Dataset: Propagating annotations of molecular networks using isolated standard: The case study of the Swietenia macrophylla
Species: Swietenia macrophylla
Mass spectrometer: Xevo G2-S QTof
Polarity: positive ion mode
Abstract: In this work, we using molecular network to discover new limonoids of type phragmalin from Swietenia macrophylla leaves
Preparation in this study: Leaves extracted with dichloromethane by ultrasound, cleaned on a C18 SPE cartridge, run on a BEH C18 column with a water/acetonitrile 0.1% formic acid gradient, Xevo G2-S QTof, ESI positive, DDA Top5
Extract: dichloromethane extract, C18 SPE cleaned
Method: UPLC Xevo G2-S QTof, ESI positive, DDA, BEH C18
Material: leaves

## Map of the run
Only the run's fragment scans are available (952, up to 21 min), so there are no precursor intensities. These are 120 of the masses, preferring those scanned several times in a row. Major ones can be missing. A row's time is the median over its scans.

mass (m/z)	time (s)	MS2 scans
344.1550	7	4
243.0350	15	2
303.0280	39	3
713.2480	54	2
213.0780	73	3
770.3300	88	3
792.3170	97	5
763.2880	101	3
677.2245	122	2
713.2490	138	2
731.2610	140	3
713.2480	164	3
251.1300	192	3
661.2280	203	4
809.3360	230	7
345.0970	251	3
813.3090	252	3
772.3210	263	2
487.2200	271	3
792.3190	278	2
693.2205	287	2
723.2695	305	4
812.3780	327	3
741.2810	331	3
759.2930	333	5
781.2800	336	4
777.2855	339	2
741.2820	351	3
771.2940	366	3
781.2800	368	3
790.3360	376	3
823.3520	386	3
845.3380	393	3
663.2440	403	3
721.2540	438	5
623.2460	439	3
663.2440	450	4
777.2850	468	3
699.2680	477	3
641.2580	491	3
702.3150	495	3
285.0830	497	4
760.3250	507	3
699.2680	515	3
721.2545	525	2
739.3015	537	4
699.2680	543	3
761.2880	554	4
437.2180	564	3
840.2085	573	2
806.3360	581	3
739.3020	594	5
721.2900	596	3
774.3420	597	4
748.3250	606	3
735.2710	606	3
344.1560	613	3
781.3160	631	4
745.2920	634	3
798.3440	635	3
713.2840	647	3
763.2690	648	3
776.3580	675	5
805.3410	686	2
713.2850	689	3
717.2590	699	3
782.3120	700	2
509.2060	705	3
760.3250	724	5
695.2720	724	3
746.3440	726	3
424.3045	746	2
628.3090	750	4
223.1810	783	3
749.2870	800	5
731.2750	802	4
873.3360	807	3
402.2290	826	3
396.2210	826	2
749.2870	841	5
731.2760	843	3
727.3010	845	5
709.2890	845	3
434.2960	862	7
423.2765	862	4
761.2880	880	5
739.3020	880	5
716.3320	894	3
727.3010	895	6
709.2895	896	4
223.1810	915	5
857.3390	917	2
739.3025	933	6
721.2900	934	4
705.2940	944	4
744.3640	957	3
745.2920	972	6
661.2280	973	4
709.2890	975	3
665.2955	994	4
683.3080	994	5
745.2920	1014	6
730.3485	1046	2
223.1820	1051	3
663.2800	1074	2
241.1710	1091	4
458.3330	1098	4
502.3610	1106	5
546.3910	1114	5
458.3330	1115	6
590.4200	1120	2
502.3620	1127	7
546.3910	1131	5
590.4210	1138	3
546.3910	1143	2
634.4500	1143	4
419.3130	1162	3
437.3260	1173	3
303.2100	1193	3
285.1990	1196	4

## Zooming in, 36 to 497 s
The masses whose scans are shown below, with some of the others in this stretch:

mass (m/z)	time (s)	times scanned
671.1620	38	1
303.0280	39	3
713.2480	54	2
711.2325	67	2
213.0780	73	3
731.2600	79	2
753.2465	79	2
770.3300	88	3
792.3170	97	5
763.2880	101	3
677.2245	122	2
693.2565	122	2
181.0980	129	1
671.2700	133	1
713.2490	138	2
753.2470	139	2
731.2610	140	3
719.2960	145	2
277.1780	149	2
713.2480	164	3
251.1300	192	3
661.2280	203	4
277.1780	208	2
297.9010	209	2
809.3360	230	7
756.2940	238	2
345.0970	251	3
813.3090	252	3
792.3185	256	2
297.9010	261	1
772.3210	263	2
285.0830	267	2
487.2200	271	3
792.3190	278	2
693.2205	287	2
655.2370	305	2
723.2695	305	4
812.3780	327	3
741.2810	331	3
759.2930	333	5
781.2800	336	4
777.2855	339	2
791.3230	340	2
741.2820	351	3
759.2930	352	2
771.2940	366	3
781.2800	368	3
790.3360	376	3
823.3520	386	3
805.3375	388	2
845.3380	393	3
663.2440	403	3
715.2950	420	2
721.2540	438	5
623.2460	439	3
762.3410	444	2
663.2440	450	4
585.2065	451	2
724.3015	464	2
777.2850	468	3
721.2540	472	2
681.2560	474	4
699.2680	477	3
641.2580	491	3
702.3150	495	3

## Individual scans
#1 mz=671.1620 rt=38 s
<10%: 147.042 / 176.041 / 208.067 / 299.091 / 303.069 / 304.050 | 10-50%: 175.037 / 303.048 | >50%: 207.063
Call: Composition C32H31O16+; not identified further. Some main peaks are unassigned, so the spectrum may be mixed.

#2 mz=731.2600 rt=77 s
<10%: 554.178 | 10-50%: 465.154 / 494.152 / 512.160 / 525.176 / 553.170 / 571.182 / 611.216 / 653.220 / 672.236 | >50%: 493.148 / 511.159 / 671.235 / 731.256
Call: Best ion formula, uncertain: C36H43O16+.
Peaks: m/z 465.154 C26H25O8+; m/z 493.148 C27H25O9+; m/z 511.159 C27H27O10+; m/z 525.176 C28H29O10+; m/z 553.170 C29H29O11+; m/z 571.182 C29H31O12+; m/z 671.235 C34H39O14+ (C2H4O2 lost); m/z 731.256 C36H43O16+ precursor

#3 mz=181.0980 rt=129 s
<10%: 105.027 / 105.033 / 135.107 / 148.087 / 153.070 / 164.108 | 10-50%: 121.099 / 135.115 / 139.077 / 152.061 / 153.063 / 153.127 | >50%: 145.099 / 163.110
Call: Best ion formula, uncertain: C9H13N2O2+. The call may need more than this one scan. Some main peaks are unassigned, so the spectrum may be mixed.

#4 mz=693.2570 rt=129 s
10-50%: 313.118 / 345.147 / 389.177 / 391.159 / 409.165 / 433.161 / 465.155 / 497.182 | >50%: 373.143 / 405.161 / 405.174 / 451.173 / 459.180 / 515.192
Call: Best ion formula, uncertain: C35H42NaO13+. Another ion of the same compound would help confirm this.
Peaks: m/z 345.147 C21H22NaO3+; m/z 373.143 C24H21O4+; m/z 389.177 C16H30NaO9+; m/z 391.159 C17H27O10+; m/z 405.161 C14H29O13+; m/z 405.174 C16H30NaO10+; m/z 409.165 C24H25O6+; m/z 433.161 C24H26NaO6+; m/z 451.173 C24H28NaO7+; m/z 459.180 C28H27O6+; m/z 465.155 C26H25O8+; m/z 515.192 C27H31O10+

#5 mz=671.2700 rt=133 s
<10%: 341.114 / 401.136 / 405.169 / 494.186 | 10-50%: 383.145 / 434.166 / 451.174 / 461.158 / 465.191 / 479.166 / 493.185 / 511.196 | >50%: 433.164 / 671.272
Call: Best ion formula, uncertain: C35H43O13+.
Peaks: m/z 405.169 C25H25O5+; m/z 433.164 C26H25O6+; m/z 451.174 C26H27O7+; m/z 465.191 C27H29O7+; m/z 493.185 C28H29O8+; m/z 511.196 C28H31O9+; m/z 671.272 C35H43O13+ precursor

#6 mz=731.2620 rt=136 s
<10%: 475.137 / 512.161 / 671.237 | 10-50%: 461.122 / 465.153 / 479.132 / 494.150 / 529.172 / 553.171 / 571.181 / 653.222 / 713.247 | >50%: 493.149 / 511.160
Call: Best ion formula, uncertain: C36H43O16+.
Peaks: m/z 479.132 C26H23O9+; m/z 493.149 C27H25O9+; m/z 511.160 C27H27O10+; m/z 529.172 C27H29O11+; m/z 553.171 C29H29O11+; m/z 571.181 C29H31O12+; m/z 653.222 C34H37O13+ (C2H6O3 lost)

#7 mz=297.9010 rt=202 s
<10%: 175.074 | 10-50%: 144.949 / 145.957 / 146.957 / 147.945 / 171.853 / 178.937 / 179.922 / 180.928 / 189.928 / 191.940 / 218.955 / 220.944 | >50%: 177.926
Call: Reads as inorganic or metal-containing ion.

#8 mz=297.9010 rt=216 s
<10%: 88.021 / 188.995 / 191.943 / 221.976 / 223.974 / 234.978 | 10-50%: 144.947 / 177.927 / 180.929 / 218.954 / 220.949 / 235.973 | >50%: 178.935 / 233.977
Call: Reads as inorganic or metal-containing ion.

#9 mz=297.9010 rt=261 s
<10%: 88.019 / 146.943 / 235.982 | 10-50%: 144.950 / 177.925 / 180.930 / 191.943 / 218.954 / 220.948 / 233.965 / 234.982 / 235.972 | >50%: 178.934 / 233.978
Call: Reads as inorganic or metal-containing ion.

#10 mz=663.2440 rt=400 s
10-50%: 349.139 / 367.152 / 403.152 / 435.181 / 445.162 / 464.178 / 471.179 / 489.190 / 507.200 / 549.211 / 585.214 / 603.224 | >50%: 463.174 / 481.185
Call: Best ion formula, uncertain: C36H39O12+.
Peaks: m/z 435.181 C26H27O6+; m/z 463.174 C27H27O7+; m/z 471.179 C29H27O6+; m/z 481.185 C27H29O8+; m/z 489.190 C29H29O7+; m/z 507.200 C29H31O8+; m/z 549.211 C31H33O9+; m/z 585.214 C34H33O9+ (C2H6O3 lost); m/z 603.224 C34H35O10+ (C2H4O2 lost)

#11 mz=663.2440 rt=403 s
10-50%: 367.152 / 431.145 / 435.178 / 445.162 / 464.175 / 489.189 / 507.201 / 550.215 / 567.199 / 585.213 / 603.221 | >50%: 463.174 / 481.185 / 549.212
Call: Best ion formula, uncertain: C36H39O12+.
Peaks: m/z 463.174 C27H27O7+; m/z 481.185 C27H29O8+; m/z 489.189 C29H29O7+; m/z 507.201 C29H31O8+; m/z 549.212 C31H33O9+; m/z 585.213 C34H33O9+ (C2H6O3 lost); m/z 603.221 C34H35O10+ (C2H4O2 lost)

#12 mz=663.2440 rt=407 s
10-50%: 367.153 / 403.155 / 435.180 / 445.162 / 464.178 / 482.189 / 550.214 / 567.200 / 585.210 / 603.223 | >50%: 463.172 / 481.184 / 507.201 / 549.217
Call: Best ion formula, uncertain: C36H39O12+.

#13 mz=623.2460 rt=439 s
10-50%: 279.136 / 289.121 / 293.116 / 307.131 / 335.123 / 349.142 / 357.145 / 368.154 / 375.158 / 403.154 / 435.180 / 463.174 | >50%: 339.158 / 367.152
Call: Best ion formula, uncertain: C32H40NaO11+.
Peaks: m/z 279.136 C17H20NaO2+; m/z 289.121 C20H17O2+; m/z 307.131 C18H20NaO3+; m/z 339.158 C21H23O4+; m/z 349.142 C20H22NaO4+; m/z 357.145 C22H22NaO3+; m/z 367.152 C20H24NaO5+; m/z 375.158 C24H23O4+; m/z 403.154 C25H23O5+; m/z 435.180 C26H27O6+; m/z 463.174 C27H27O7+

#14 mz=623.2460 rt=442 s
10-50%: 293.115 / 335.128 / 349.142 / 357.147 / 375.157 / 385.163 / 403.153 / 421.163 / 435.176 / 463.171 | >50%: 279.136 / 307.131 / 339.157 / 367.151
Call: Best ion formula, uncertain: C32H40NaO11+.
Peaks: m/z 279.136 C17H20NaO2+; m/z 293.115 C17H18NaO3+; m/z 307.131 C18H20NaO3+; m/z 335.128 C21H19O4+; m/z 339.157 C19H24NaO4+; m/z 349.142 C20H22NaO4+; m/z 367.151 C20H24NaO5+; m/z 375.157 C22H24NaO4+; m/z 385.163 C20H26NaO6+; m/z 403.153 C25H23O5+

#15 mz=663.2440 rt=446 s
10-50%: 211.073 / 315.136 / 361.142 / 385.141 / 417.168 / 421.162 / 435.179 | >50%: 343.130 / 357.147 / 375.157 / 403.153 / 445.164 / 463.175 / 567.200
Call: Best ion formula, uncertain: C32H36ClN8O6+.
Peaks: m/z 357.147 C19H22ClN4O+; m/z 403.153 C20H24ClN4O3+; m/z 421.162 C21H21N6O4+; m/z 567.200 C29H32ClN4O6+ (C3H4N4 lost)

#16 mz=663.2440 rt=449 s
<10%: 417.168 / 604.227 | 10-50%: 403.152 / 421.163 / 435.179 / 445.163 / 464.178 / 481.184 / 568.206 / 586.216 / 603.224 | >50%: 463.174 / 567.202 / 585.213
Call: Best ion formula, uncertain: C36H39O12+.
Peaks: m/z 463.174 C27H27O7+; m/z 481.184 C27H29O8+; m/z 567.202 C34H31O8+; m/z 585.213 C34H33O9+ (C2H6O3 lost); m/z 603.224 C34H35O10+ (C2H4O2 lost)

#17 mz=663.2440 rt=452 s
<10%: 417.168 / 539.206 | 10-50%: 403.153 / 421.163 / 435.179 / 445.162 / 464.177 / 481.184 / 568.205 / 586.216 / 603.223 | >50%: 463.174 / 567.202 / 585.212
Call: Best ion formula, uncertain: C36H39O12+.
Peaks: m/z 463.174 C27H27O7+; m/z 539.206 C33H31O7+; m/z 567.202 C34H31O8+; m/z 585.212 C34H33O9+ (C2H6O3 lost); m/z 603.223 C34H35O10+ (C2H4O2 lost)

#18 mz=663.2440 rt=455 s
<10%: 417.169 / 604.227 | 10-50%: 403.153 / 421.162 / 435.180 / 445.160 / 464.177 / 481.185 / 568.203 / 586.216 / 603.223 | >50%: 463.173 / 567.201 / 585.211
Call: Best ion formula, uncertain: C36H39O12+.
Peaks: m/z 403.153 C25H23O5+; m/z 417.169 C26H25O5+; m/z 435.180 C26H27O6+; m/z 481.185 C27H29O8+; m/z 567.201 C34H31O8+; m/z 585.211 C34H33O9+ (C2H6O3 lost); m/z 603.223 C34H35O10+ (C2H4O2 lost)

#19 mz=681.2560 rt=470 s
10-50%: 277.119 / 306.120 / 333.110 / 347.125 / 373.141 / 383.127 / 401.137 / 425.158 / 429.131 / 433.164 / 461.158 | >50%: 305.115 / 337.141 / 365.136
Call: Composition C36H41O13+; not identified further. Another ion of the same compound would help confirm this.

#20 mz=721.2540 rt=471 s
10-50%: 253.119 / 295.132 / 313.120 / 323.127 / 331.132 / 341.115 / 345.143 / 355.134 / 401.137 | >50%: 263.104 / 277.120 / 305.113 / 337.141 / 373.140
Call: C36H42NaO14+; most likely C36H42O14 as [M+Na]+. No structure assigned. Another ion of the same compound would help confirm this.
Peaks: m/z 263.104 C16H16NaO2+; m/z 277.120 C17H18NaO2+; m/z 295.132 C19H19O3+; m/z 313.120 C20H18NaO2+; m/z 323.127 C20H19O4+; m/z 337.141 C19H22NaO4+; m/z 341.115 C21H18NaO3+; m/z 355.134 C24H19O3+; m/z 373.140 C22H22NaO4+; m/z 401.137 C23H22NaO5+

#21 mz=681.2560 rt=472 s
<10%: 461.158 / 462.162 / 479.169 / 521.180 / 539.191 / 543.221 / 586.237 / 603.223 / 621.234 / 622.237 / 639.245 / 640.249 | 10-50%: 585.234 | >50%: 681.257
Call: Best ion formula, uncertain: C36H41O13+.
Peaks: m/z 461.158 C27H25O7+; m/z 479.169 C27H27O8+; m/z 521.180 C29H29O9+; m/z 539.191 C29H31O10+; m/z 585.234 C31H37O11+ (C5H4O2 lost); m/z 621.234 C34H37O11+ (C2H4O2 lost); m/z 639.245 C34H39O12+ (C2H2O lost); m/z 681.257 C36H41O13+ precursor

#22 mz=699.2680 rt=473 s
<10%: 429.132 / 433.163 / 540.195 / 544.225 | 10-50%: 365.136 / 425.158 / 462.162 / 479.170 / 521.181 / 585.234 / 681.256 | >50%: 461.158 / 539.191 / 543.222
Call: C36H43O14+; most likely C36H42O14 as [M+H]+. No structure assigned. Class: Prenol lipids.
Peaks: m/z 461.158 C27H25O7+; m/z 479.170 C27H27O8+; m/z 521.181 C29H29O9+; m/z 539.191 C29H31O10+; m/z 543.222 C29H35O10+; m/z 585.234 C31H37O11+; m/z 681.256 C36H41O13+ (H2O lost)

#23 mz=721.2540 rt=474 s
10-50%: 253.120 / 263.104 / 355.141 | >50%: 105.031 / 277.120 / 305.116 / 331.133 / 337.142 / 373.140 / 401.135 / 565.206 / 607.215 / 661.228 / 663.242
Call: C36H42NaO14+; most likely C36H42O14 as [M+Na]+. No structure assigned. Class: Prenol lipids. Another ion of the same compound would help confirm this.
Peaks: m/z 105.031 C5H6NaO+; m/z 253.120 C15H18NaO2+; m/z 263.104 C16H16NaO2+; m/z 277.120 C17H18NaO2+; m/z 305.116 C20H17O3+; m/z 331.133 C22H19O3+; m/z 373.140 C22H22NaO4+; m/z 401.135 C23H22NaO5+; m/z 565.206 C31H33O10+; m/z 607.215 C31H36NaO11+; m/z 661.228 C36H37O12+

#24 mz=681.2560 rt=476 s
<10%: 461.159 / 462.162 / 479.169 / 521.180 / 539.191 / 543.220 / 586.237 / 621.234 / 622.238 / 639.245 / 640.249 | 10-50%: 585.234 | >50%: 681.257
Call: Best ion formula, uncertain: C36H41O13+.
Peaks: m/z 461.159 C27H25O7+; m/z 479.169 C27H27O8+; m/z 521.180 C29H29O9+; m/z 539.191 C29H31O10+; m/z 585.234 C31H37O11+ (C5H4O2 lost); m/z 621.234 C34H37O11+ (C2H4O2 lost); m/z 639.245 C34H39O12+ (C2H2O lost); m/z 681.257 C36H41O13+ precursor

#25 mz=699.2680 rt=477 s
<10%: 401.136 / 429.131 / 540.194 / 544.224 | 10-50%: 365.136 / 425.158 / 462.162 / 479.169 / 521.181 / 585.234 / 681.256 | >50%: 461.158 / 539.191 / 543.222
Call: C36H43O14+; most likely C36H42O14 as [M+H]+. No structure assigned. Class: Prenol lipids.
Peaks: m/z 461.158 C27H25O7+; m/z 479.169 C27H27O8+; m/z 521.181 C29H29O9+; m/z 539.191 C29H31O10+; m/z 543.222 C29H35O10+; m/z 585.234 C31H37O11+; m/z 681.256 C36H41O13+ (H2O lost)

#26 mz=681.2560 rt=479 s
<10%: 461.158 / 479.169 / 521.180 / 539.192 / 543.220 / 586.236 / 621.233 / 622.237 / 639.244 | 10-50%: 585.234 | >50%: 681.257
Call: Best ion formula, uncertain: C36H41O13+.
Peaks: m/z 479.169 C27H27O8+; m/z 521.180 C29H29O9+; m/z 539.192 C29H31O10+; m/z 585.234 C31H37O11+ (C5H4O2 lost); m/z 621.233 C34H37O11+ (C2H4O2 lost); m/z 639.244 C34H39O12+ (C2H2O lost); m/z 681.257 C36H41O13+ precursor

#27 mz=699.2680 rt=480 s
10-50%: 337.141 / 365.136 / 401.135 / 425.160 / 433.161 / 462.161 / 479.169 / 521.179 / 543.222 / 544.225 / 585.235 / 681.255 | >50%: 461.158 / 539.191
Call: C36H43O14+; most likely C36H42O14 as [M+H]+. No structure assigned.

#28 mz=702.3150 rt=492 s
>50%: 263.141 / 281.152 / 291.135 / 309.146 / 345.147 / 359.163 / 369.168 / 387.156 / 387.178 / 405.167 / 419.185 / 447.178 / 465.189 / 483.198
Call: Best ion formula, uncertain: C36H48NO13+.

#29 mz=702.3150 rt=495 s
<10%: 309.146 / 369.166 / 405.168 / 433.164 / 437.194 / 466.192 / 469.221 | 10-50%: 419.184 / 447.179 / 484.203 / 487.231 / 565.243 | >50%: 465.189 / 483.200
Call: Best ion formula, uncertain: C36H48NO13+.
Possible structures for C36H44O13 [M+NH4]+ (probability): 21% Trichagmalin D, CC=C(C)C(=O)OC1C2(C)CC3(O)C(C)(C4CCC5(C)C(=C4C(OC(C)=O)C13O)C(OC(C)=O)C(=O)OC5c1ccoc1)C2CC(=O)OC; 4% CC=C(C)C(=O)OC1C(C)(C)C(CC(=O)OC)C2(C)C(=O)C1(O)C(OC(C)=O)C1=C3C(OC(C)=O)C(=O)OC(c4ccoc4)C3(C)CCC12; 75% other
Peaks: m/z 419.184 C26H27O5+; m/z 433.164 C26H25O6+; m/z 469.221 C27H33O7+; m/z 483.200 C27H31O8+; m/z 487.231 C27H35O8+; m/z 565.243 C32H37O9+

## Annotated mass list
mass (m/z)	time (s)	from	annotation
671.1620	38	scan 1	probably C32H31O16+ (the spectrum may be mixed)
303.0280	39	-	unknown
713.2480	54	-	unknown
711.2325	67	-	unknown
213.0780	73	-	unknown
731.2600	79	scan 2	tentatively C36H43O16+
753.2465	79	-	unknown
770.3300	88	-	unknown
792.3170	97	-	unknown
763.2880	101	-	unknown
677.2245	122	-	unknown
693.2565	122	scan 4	tentatively C35H42NaO13+
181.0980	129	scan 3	tentatively C9H13N2O2+ (the spectrum may be mixed)
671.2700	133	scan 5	tentatively C35H43O13+
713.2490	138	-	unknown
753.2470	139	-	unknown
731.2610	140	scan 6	tentatively C36H43O16+
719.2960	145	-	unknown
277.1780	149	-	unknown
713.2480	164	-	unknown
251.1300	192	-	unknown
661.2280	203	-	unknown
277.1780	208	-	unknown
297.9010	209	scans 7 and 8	probably an inorganic or metal-containing ion
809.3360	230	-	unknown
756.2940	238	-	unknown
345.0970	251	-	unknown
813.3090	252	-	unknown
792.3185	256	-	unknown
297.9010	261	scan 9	probably an inorganic or metal-containing ion
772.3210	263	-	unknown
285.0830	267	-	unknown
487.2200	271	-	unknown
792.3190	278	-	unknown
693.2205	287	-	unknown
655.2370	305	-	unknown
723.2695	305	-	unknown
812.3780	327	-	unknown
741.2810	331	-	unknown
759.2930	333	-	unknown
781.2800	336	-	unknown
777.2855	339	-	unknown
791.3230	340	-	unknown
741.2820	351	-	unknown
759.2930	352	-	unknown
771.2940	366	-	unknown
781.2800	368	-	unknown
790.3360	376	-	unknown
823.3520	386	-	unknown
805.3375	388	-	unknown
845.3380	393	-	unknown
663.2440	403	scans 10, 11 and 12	tentatively C36H39O12+
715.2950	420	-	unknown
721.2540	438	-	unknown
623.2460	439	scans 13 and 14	tentatively C32H40NaO11+
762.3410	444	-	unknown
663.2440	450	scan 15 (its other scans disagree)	tentatively C32H36ClN8O6+
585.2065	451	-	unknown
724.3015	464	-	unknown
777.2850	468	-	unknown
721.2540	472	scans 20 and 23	probably C36H42O14 [M+Na]+
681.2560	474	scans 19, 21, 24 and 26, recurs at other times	probably C36H41O13+ (perhaps background, or a peak's tail)
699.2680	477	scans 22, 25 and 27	probably C36H42O14 [M+H]+
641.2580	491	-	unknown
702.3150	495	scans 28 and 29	tentatively C36H48NO13+